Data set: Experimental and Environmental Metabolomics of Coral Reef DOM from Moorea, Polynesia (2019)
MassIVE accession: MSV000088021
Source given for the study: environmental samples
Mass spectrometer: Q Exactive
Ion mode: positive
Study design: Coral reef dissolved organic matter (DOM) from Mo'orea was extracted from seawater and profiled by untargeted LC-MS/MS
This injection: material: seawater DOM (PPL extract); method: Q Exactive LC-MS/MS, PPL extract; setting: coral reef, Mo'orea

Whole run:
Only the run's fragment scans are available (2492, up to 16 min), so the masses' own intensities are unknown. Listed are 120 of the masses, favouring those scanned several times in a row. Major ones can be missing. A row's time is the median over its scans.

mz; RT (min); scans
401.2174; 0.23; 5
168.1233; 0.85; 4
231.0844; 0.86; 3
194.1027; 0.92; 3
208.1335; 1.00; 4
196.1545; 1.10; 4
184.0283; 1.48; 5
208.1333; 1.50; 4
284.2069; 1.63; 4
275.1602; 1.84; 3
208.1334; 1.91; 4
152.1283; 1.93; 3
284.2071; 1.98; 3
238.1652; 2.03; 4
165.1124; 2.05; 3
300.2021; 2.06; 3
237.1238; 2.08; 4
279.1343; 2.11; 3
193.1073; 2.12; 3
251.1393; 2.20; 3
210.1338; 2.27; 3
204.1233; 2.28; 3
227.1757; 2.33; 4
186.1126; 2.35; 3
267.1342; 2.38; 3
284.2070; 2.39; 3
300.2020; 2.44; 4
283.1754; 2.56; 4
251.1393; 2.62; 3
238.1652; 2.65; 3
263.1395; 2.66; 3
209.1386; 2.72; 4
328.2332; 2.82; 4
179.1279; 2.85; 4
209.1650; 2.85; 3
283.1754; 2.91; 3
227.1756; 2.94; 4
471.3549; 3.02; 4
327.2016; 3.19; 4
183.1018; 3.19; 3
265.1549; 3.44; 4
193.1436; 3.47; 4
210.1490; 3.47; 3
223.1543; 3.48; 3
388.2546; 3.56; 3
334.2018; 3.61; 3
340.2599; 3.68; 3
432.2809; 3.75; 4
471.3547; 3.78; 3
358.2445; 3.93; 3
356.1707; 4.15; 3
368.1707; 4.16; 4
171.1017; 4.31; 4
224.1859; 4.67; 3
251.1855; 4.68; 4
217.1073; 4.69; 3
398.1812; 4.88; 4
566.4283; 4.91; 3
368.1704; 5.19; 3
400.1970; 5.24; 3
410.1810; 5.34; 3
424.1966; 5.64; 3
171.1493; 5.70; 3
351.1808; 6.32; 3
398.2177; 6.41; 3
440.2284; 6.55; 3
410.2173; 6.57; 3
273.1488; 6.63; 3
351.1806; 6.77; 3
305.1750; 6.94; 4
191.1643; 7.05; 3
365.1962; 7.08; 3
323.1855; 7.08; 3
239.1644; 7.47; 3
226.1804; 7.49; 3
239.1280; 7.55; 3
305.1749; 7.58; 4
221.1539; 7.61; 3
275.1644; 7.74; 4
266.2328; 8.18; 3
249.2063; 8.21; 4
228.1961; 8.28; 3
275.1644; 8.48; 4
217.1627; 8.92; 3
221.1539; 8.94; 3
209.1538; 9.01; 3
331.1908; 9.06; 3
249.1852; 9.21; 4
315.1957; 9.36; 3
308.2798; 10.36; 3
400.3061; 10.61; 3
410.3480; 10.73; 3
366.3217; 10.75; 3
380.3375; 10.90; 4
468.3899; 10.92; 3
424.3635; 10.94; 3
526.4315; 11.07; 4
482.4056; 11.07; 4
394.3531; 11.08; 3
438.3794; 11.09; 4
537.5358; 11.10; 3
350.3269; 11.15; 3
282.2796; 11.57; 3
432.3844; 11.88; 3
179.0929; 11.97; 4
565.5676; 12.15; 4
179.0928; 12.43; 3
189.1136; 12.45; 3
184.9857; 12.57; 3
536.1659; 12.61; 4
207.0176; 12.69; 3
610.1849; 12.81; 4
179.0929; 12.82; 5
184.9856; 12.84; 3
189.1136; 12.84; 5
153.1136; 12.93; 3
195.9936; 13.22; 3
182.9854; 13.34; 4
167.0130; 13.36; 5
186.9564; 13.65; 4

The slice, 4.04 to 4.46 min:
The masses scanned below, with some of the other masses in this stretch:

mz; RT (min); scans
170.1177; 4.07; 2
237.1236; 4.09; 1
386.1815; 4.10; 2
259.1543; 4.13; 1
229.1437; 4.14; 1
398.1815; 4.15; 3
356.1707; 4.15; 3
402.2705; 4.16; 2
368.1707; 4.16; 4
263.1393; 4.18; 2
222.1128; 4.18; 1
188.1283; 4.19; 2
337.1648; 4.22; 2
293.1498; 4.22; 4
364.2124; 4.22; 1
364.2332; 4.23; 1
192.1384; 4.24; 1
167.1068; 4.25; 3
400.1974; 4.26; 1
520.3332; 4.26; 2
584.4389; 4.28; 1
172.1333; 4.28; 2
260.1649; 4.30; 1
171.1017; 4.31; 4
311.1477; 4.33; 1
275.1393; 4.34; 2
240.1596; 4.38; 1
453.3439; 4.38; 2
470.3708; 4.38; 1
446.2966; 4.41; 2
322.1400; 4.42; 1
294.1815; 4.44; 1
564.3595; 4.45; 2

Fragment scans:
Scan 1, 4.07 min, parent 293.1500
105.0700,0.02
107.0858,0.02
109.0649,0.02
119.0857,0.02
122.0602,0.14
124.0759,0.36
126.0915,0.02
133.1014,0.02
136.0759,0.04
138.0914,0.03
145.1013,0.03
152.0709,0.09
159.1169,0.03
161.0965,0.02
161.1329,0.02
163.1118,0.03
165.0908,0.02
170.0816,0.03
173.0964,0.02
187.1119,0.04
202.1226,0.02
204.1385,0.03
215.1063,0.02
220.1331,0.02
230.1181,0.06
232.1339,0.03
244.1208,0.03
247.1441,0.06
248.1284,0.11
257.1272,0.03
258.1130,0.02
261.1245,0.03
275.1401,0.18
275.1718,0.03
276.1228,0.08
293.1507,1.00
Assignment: Ion C15H21N2O4+, likely [M+H]+ of C15H20N2O4; structure open.
Assigned peaks: 105.0700 = C8H9+; 107.0858 = C8H11+; 109.0649 = C7H9O+; 119.0857 = C9H11+; 122.0602 = C7H8NO+; 124.0759 = C7H10NO+; 126.0915 = C7H12NO+; 136.0759 = C8H10NO+; 138.0914 = C8H12NO+; 152.0709 = C8H10NO2+; 159.1169 = C12H15+; 161.0965 = C11H13O+; 161.1329 = C12H17+; 163.1118 = C11H15O+; 165.0908 = C10H13O2+; 170.0816 = C8H12NO3+; 173.0964 = C12H13O+; 187.1119 = C13H15O+; 202.1226 = C13H16NO+ (loss of C2H5NO3); 204.1385 = C13H18NO+ (loss of C2H3NO3); 215.1063 = C14H15O2+ (loss of CH6N2O2); 220.1331 = C13H18NO2+ (loss of C2H3NO2); 230.1181 = C14H16NO2+ (loss of CH5NO2); 232.1339 = C14H18NO2+ (loss of CH3NO2); 247.1441 = C14H19N2O2+ (loss of CH2O2); 248.1284 = C14H18NO3+ (loss of CH3NO); 258.1130 = C15H16NO3+ (loss of H2O + NH3); 261.1245 = C14H17N2O3+ (loss of CH4O); 275.1401 = C15H19N2O3+ (loss of H2O); 276.1228 = C15H18NO4+ (loss of NH3); 293.1507 = C15H21N2O4+ (precursor)

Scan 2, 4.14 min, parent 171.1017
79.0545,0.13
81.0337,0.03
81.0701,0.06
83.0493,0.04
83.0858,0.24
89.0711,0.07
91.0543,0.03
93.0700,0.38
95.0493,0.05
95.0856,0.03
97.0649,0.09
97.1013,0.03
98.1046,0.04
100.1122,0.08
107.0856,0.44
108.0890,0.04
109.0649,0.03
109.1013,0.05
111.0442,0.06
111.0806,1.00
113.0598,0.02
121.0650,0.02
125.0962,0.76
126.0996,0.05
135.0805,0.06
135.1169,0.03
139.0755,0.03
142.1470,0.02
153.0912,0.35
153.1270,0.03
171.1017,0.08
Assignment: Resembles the [M+H]+ spectrum of 3-phenyllactic acid (O=C(O)C(O)Cc1ccccc1, m/z 167.0703); the precursor differs by +H4. (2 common, 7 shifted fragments) That gives C9H14O3 ([M+H]+). The formula is firmer than the structure.
Assigned peaks: 79.0545 = C6H7+ (loss of C3H8O3); 81.0701 = C6H9+ (loss of C3H6O3); 83.0858 = C6H11+ (loss of C3H4O3); 91.0543 = C7H7+; 93.0700 = C7H9+ (loss of C2H6O3); 95.0856 = C7H11+ (loss of C2H4O3); 97.1013 = C7H13+ (loss of C2H2O3); 107.0856 = C8H11+ (loss of CH2O2 + H2O); 109.1013 = C8H13+ (loss of CH2O3); 111.0806 = C7H11O+ (loss of C2H4O2); 121.0650 = C8H9O+; 125.0962 = C8H13O+ (loss of CH2O2); 135.0805 = C9H11O+ (loss of 2 H2O); 153.0912 = C9H13O2+ (loss of H2O); 171.1017 = C9H15O3+ (precursor)

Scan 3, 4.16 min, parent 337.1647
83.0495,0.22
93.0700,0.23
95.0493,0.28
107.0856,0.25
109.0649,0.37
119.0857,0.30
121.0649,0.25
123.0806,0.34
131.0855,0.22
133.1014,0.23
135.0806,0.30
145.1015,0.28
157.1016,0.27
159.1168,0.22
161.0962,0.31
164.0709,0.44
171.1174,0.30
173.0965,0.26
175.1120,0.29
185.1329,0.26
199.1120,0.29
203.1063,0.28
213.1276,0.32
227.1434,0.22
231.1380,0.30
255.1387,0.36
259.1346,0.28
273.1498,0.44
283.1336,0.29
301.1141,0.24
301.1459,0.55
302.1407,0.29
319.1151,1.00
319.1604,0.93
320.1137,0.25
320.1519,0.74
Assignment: Mass differences fit 3 H2O to 283.1336, C6H10O5 to 175.1120, C6H12O6 to 157.1016. Fragments with one fitting formula: 171.1174 C13H15+, 159.1168 C12H15+, 157.1016 C12H13+, 135.0806 C9H11O+, 131.0855 C10H11+, 123.0806 C8H11O+, 121.0649 C8H9O+, 119.0857 C9H11+, 109.0649 C7H9O+, 107.0856 C8H11+, 95.0493 C6H7O+, 93.0700 C7H9+, 83.0495 C5H7O+. No confident formula. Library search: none.

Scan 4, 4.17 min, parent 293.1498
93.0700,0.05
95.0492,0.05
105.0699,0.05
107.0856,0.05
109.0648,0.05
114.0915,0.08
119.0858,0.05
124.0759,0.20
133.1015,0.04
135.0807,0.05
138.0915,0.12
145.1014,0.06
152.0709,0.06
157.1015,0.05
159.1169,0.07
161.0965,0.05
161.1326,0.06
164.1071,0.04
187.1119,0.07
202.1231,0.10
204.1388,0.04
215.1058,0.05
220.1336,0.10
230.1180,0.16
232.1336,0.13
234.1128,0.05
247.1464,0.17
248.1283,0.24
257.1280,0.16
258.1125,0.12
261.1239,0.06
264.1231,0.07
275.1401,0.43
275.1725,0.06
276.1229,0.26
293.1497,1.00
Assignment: Ion C15H21N2O4+, likely [M+H]+ of C15H20N2O4; structure open.
Assigned peaks: 93.0700 = C7H9+; 95.0492 = C6H7O+; 105.0699 = C8H9+; 107.0856 = C8H11+; 109.0648 = C7H9O+; 114.0915 = C6H12NO+; 119.0858 = C9H11+; 124.0759 = C7H10NO+; 135.0807 = C9H11O+; 138.0915 = C8H12NO+; 152.0709 = C8H10NO2+; 157.1015 = C12H13+; 159.1169 = C12H15+; 161.0965 = C11H13O+; 161.1326 = C12H17+; 164.1071 = C10H14NO+; 187.1119 = C13H15O+; 202.1231 = C13H16NO+ (loss of C2H5NO3); 204.1388 = C13H18NO+ (loss of C2H3NO3); 220.1336 = C13H18NO2+ (loss of C2H3NO2); 230.1180 = C14H16NO2+ (loss of CH5NO2); 232.1336 = C14H18NO2+ (loss of CH3NO2); 234.1128 = C13H16NO3+ (loss of C2H5NO); 248.1283 = C14H18NO3+ (loss of CH3NO); 257.1280 = C15H17N2O2+ (loss of 2 H2O); 258.1125 = C15H16NO3+ (loss of H2O + NH3); 261.1239 = C14H17N2O3+ (loss of CH4O); 264.1231 = C14H18NO4+ (loss of CH3N); 275.1401 = C15H19N2O3+ (loss of H2O); 276.1229 = C15H18NO4+ (loss of NH3); 293.1497 = C15H21N2O4+ (precursor)
Possible structures for C15H20N2O4 [M+H]+ (probability): Bripiodionen, CC(C)C1OC(=C2C(=O)C(CC(N)=O)N=C2O)C=CC1C (0.17); Epiderstatin, CC1CC(C)C(O)=NC1=CC(=O)CC1CC(=O)N=C(O)C1 (0.09); none of these (0.74)

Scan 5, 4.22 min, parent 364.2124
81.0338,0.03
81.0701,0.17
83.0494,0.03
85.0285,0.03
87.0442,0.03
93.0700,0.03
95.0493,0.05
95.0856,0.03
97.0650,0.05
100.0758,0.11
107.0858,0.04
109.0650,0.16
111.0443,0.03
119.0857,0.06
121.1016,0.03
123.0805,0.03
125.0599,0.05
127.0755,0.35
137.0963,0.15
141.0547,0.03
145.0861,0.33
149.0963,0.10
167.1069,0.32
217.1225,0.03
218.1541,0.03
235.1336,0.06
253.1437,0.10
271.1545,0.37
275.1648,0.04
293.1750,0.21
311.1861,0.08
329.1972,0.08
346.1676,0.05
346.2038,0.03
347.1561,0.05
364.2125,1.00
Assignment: Composition C20H30NO5+; not identified further.
Assigned peaks: 81.0338 = C5H5O+; 81.0701 = C6H9+; 83.0494 = C5H7O+; 85.0285 = C4H5O2+; 87.0442 = C4H7O2+; 93.0700 = C7H9+; 95.0493 = C6H7O+; 95.0856 = C7H11+; 97.0650 = C6H9O+; 100.0758 = C5H10NO+; 107.0858 = C8H11+; 109.0650 = C7H9O+; 111.0443 = C6H7O2+; 119.0857 = C9H11+; 123.0805 = C8H11O+; 125.0599 = C7H9O2+; 127.0755 = C7H11O2+; 137.0963 = C9H13O+; 141.0547 = C7H9O3+; 149.0963 = C10H13O+; 167.1069 = C10H15O2+; 217.1225 = C14H17O2+; 218.1541 = C14H20NO+; 235.1336 = C14H19O3+; 253.1437 = C14H21O4+; 271.1545 = C14H23O5+ (loss of C6H7N); 275.1648 = C17H23O3+ (loss of C3H7NO2); 293.1750 = C17H25O4+ (loss of C3H5NO); 311.1861 = C17H27O5+ (loss of C3H3N); 364.2125 = C20H30NO5+ (precursor)

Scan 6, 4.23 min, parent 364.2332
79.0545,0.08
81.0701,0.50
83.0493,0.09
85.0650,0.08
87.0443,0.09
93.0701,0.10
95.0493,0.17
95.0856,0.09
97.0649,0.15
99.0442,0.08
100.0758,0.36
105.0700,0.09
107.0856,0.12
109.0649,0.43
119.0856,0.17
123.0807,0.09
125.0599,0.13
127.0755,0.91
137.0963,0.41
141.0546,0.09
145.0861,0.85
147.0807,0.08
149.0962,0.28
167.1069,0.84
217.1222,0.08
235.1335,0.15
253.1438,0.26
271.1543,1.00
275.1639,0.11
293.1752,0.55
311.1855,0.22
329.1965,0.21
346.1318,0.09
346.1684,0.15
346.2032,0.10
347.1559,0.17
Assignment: Composition C17H34NO7+; not identified further.
Assigned peaks: 79.0545 = C6H7+; 81.0701 = C6H9+; 83.0493 = C5H7O+; 85.0650 = C5H9O+; 87.0443 = C4H7O2+; 93.0701 = C7H9+; 95.0493 = C6H7O+; 95.0856 = C7H11+; 97.0649 = C6H9O+; 99.0442 = C5H7O2+; 105.0700 = C8H9+; 107.0856 = C8H11+; 109.0649 = C7H9O+; 119.0856 = C9H11+; 123.0807 = C8H11O+; 125.0599 = C7H9O2+; 127.0755 = C7H11O2+; 137.0963 = C9H13O+; 141.0546 = C7H9O3+; 147.0807 = C10H11O+; 149.0962 = C10H13O+; 167.1069 = C10H15O2+; 217.1222 = C14H17O2+; 235.1335 = C14H19O3+; 253.1438 = C14H21O4+; 271.1543 = C14H23O5+; 275.1639 = C17H23O3+; 293.1752 = C17H25O4+; 311.1855 = C17H27O5+ (loss of 2 H2O + NH3); 329.1965 = C17H29O6+ (loss of H2O + NH3)

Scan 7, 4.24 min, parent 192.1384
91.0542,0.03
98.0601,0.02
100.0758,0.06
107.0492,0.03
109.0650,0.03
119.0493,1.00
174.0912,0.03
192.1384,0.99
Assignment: Composition C12H18NO+; not identified further. Class: Benzene and substituted derivatives.
Assigned peaks: 100.0758 = C5H10NO+ (loss of C7H8); 119.0493 = C8H7O+ (loss of C4H11N); 192.1384 = C12H18NO+ (precursor)

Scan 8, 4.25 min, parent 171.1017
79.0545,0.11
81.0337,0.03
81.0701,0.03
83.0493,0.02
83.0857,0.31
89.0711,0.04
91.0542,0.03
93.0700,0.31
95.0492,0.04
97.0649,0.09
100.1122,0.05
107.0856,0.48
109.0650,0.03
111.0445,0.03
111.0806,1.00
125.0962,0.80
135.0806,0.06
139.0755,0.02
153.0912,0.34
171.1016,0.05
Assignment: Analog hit: 3-phenyllactic acid | O=C(O)C(O)Cc1ccccc1 | [M+H]+ | delta +4.0313 | +H4. 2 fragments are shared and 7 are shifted. Likely C9H14O3, observed as [M+H]+. Suggests four more hydrogens. The link is tentative.
Assigned peaks: 79.0545 = C6H7+ (loss of C3H8O3); 81.0701 = C6H9+ (loss of C3H6O3); 83.0857 = C6H11+ (loss of C3H4O3); 91.0542 = C7H7+; 93.0700 = C7H9+ (loss of C2H6O3); 107.0856 = C8H11+ (loss of CH2O2 + H2O); 111.0806 = C7H11O+ (loss of C2H4O2); 125.0962 = C8H13O+ (loss of CH2O2); 135.0806 = C9H11O+ (loss of 2 H2O); 153.0912 = C9H13O2+ (loss of H2O); 171.1016 = C9H15O3+ (precursor)

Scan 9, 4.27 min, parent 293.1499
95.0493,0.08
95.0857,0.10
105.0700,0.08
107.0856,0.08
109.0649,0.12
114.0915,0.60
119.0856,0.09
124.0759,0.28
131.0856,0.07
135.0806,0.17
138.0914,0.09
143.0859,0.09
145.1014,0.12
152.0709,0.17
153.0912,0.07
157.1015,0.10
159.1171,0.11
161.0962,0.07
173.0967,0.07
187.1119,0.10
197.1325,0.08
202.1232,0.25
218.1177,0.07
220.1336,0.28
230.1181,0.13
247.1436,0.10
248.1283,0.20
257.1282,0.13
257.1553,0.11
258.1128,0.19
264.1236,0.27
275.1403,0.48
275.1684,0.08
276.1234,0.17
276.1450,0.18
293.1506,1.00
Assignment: Ion C15H21N2O4+, likely [M+H]+ of C15H20N2O4; structure open.
Assigned peaks: 95.0493 = C6H7O+; 95.0857 = C7H11+; 105.0700 = C8H9+; 107.0856 = C8H11+; 109.0649 = C7H9O+; 114.0915 = C6H12NO+; 119.0856 = C9H11+; 124.0759 = C7H10NO+; 131.0856 = C10H11+; 135.0806 = C9H11O+; 138.0914 = C8H12NO+; 143.0859 = C11H11+; 152.0709 = C8H10NO2+; 153.0912 = C9H13O2+; 157.1015 = C12H13+; 159.1171 = C12H15+; 161.0962 = C11H13O+; 173.0967 = C12H13O+; 187.1119 = C13H15O+; 202.1232 = C13H16NO+ (loss of C2H5NO3); 218.1177 = C13H16NO2+ (loss of C2H5NO2); 220.1336 = C13H18NO2+ (loss of C2H3NO2); 230.1181 = C14H16NO2+ (loss of CH5NO2); 247.1436 = C14H19N2O2+ (loss of CH2O2); 248.1283 = C14H18NO3+ (loss of CH3NO); 257.1282 = C15H17N2O2+ (loss of 2 H2O); 258.1128 = C15H16NO3+ (loss of H2O + NH3); 264.1236 = C14H18NO4+ (loss of CH3N); 275.1403 = C15H19N2O3+ (loss of H2O); 276.1234 = C15H18NO4+ (loss of NH3); 293.1506 = C15H21N2O4+ (precursor)
Possible structures for C15H20N2O4 [M+H]+ (probability): Epiderstatin, CC1CC(C)C(O)=NC1=CC(=O)CC1CC(=O)N=C(O)C1 (0.42); Bripiodionen, CC(C)C1OC(=C2C(=O)C(CC(N)=O)N=C2O)C=CC1C (0.24); CC1CC(C)C(O)=C(C(=N)CC2CC(=O)NC(=O)C2)C1=O (0.03); none of these (0.31)

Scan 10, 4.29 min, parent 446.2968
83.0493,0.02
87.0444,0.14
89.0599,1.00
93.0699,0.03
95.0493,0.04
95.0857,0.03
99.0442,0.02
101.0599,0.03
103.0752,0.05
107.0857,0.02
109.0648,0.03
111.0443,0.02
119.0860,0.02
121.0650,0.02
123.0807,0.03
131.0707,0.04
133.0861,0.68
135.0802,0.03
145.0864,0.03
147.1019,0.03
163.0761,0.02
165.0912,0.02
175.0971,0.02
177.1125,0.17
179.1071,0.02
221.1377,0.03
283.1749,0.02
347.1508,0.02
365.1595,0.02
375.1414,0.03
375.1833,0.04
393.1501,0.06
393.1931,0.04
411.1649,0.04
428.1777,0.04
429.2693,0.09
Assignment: Ion C19H44NO10+, likely [M+NH4]+ of C19H40O10; structure open. Class: Organooxygen compounds.
Assigned peaks: 87.0444 = C4H7O2+; 89.0599 = C4H9O2+; 95.0493 = C6H7O+; 103.0752 = C5H11O2+; 131.0707 = C6H11O3+; 177.1125 = C8H17O4+; 429.2693 = C19H41O10+ (loss of NH3)
Possible structures for C19H40O10 [M+NH4]+ (probability): nonaethylene glycol monomethyl ether, COCCOCCOCCOCCOCCOCCOCCOCCOCCO (0.12); CC(O)COCCOCCOCCOCCOCCOCCOCCOCCO (0.03); none of these (0.85)

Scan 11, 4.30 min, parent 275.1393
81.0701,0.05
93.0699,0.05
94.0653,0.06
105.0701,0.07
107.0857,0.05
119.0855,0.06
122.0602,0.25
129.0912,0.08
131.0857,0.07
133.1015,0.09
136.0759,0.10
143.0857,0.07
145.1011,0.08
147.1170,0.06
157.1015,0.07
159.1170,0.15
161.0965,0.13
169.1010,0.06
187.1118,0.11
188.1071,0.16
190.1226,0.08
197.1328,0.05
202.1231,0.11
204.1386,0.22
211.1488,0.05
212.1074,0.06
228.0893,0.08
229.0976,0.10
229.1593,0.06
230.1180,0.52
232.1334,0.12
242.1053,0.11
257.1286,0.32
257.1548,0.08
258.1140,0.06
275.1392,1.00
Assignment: Composition C15H19N2O3+; not identified further.
Assigned peaks: 81.0701 = C6H9+; 93.0699 = C7H9+; 94.0653 = C6H8N+; 105.0701 = C8H9+; 107.0857 = C8H11+; 119.0855 = C9H11+; 122.0602 = C7H8NO+; 129.0912 = C7H13O2+; 131.0857 = C10H11+; 136.0759 = C8H10NO+; 143.0857 = C11H11+; 147.1170 = C11H15+; 157.1015 = C12H13+; 159.1170 = C12H15+; 161.0965 = C11H13O+; 169.1010 = C13H13+; 187.1118 = C13H15O+ (loss of C2H4N2O2); 188.1071 = C12H14NO+ (loss of C3H5NO2); 190.1226 = C12H16NO+ (loss of C3H3NO2); 202.1231 = C13H16NO+ (loss of C2H3NO2); 204.1386 = C13H18NO+ (loss of C2HNO2); 212.1074 = C14H14NO+ (loss of CH5NO2); 228.0893 = C13H12N2O2+•; 229.0976 = C13H13N2O2+ (loss of C2H6O); 230.1180 = C14H16NO2+ (loss of CH3NO); 232.1334 = C14H18NO2+ (loss of HNCO); 242.1053 = C14H14N2O2+•; 257.1286 = C15H17N2O2+ (loss of H2O); 275.1392 = C15H19N2O3+ (precursor)

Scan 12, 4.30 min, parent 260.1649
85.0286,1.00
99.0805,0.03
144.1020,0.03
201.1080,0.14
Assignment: Composition C16H22NO2+; not identified further.
Assigned peaks: 85.0286 = C4H5O2+

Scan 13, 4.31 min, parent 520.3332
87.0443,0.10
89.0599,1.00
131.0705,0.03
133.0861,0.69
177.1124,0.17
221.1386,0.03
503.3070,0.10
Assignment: C22H46O12, seen as [M+NH4]+. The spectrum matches undecaethylene glycol, OCCOCCOCCOCCOCCOCCOCCOCCOCCOCCOCCO (MSI level 2). Compound class: Organic oxygen compounds > Organooxygen compounds.
Assigned peaks: 87.0443 = C4H7O2+; 89.0599 = C4H9O2+ (piece *CCOCCO); 131.0705 = C6H11O3+; 177.1124 = C8H17O4+ (piece *CCOCCOCCOCCO); 221.1386 = C10H21O5+ (piece *CCOCCOCCOCCOCCO); 503.3070 = C22H47O12+ (loss of NH3)

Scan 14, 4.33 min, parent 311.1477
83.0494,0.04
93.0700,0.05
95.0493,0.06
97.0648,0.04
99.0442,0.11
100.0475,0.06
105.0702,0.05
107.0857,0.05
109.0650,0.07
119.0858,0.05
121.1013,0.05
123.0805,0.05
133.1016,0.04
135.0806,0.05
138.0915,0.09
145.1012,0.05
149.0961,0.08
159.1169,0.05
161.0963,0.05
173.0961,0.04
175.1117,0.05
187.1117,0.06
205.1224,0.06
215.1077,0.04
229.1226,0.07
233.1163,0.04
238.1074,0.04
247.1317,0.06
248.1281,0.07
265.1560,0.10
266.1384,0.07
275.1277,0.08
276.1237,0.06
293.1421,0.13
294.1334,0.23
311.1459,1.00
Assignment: Mass differences fit 2 H2O to 275.1277, CH2O2 + H2O to 247.1317. Fragments with one fitting formula: 159.1169 C12H15+, 149.0961 C10H13O+, 138.0915 C8H12NO+, 135.0806 C9H11O+, 123.0805 C8H11O+, 119.0858 C9H11+, 109.0650 C7H9O+, 107.0857 C8H11+, 105.0702 C8H9+, 99.0442 C5H7O2+, 97.0648 C6H9O+, 95.0493 C6H7O+, 93.0700 C7H9+, 83.0494 C5H7O+. No confident formula. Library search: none.

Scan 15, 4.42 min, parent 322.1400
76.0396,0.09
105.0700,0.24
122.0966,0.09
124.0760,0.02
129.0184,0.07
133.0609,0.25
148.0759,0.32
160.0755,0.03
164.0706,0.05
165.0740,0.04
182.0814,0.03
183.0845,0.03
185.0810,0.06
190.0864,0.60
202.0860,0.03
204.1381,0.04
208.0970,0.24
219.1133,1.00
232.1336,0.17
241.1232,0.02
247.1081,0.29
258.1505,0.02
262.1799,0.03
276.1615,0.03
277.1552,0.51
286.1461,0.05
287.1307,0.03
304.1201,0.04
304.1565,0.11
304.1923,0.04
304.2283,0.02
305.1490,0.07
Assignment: Ion C15H20N3O5+, likely [M+H]+ of C15H19N3O5; structure open. Class: Carboxylic acids and derivatives.
Assigned peaks: 76.0396 = C2H6NO2+; 105.0700 = C8H9+; 122.0966 = C8H12N+; 129.0184 = C5H5O4+; 133.0609 = C4H9N2O3+; 148.0759 = C9H10NO+; 164.0706 = C9H10NO2+; 185.0810 = C9H13O4+; 190.0864 = C11H12NO2+; 204.1381 = C13H18NO+; 208.0970 = C11H14NO3+; 219.1133 = C12H15N2O2+; 232.1336 = C14H18NO2+ (loss of CH2N2O3); 247.1081 = C13H15N2O3+ (loss of C2H5NO2)

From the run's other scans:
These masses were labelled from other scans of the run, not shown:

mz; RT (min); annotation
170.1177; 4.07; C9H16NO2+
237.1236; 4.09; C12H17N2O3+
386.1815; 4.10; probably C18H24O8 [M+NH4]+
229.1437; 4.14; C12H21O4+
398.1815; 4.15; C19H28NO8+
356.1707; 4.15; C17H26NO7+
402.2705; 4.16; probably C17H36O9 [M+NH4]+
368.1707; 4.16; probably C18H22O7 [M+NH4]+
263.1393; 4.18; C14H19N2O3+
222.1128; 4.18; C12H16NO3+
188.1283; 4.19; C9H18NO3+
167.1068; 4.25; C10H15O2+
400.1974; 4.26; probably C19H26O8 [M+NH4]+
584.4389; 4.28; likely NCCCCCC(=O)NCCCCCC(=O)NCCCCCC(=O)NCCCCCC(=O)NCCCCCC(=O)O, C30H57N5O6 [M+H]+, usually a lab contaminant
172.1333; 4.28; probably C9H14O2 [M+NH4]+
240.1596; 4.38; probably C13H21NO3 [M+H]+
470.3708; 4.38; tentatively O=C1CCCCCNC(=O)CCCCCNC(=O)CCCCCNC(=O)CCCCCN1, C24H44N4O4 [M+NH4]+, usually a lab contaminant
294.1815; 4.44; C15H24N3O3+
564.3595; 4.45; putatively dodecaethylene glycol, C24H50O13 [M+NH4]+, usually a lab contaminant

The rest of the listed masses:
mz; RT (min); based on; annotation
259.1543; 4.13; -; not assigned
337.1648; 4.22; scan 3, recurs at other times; not assigned (perhaps background, or a peak's tail)
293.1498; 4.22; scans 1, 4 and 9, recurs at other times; probably C15H20N2O4 [M+H]+ (perhaps background, or a peak's tail)
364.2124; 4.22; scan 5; C20H30NO5+
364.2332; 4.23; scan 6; C17H34NO7+
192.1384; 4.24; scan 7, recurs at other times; C12H18NO+ (perhaps background, or a peak's tail)
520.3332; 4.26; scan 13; putatively undecaethylene glycol, C22H46O12 [M+NH4]+, usually a lab contaminant
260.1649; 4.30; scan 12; C16H22NO2+
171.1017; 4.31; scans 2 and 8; probably C9H14O3 [M+H]+
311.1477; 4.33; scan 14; not assigned
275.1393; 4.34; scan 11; C15H19N2O3+
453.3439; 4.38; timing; probably [M+H]+ of the molecule that gives 470.3708 (tentatively O=C1CCCCCNC(=O)CCCCCNC(=O)CCCCCNC(=O)CCCCCN1), usually a lab contaminant
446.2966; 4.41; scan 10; probably C19H40O10 [M+NH4]+
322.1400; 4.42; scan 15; probably C15H19N3O5 [M+H]+

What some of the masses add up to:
- At 4.38 min, 2 masses probably come from one molecule, tentatively O=C1CCCCCNC(=O)CCCCCNC(=O)CCCCCNC(=O)CCCCCN1 (C24H44N4O4), usually a lab contaminant: 470.3708 [M+NH4]+ and 453.3439 [M+H]+.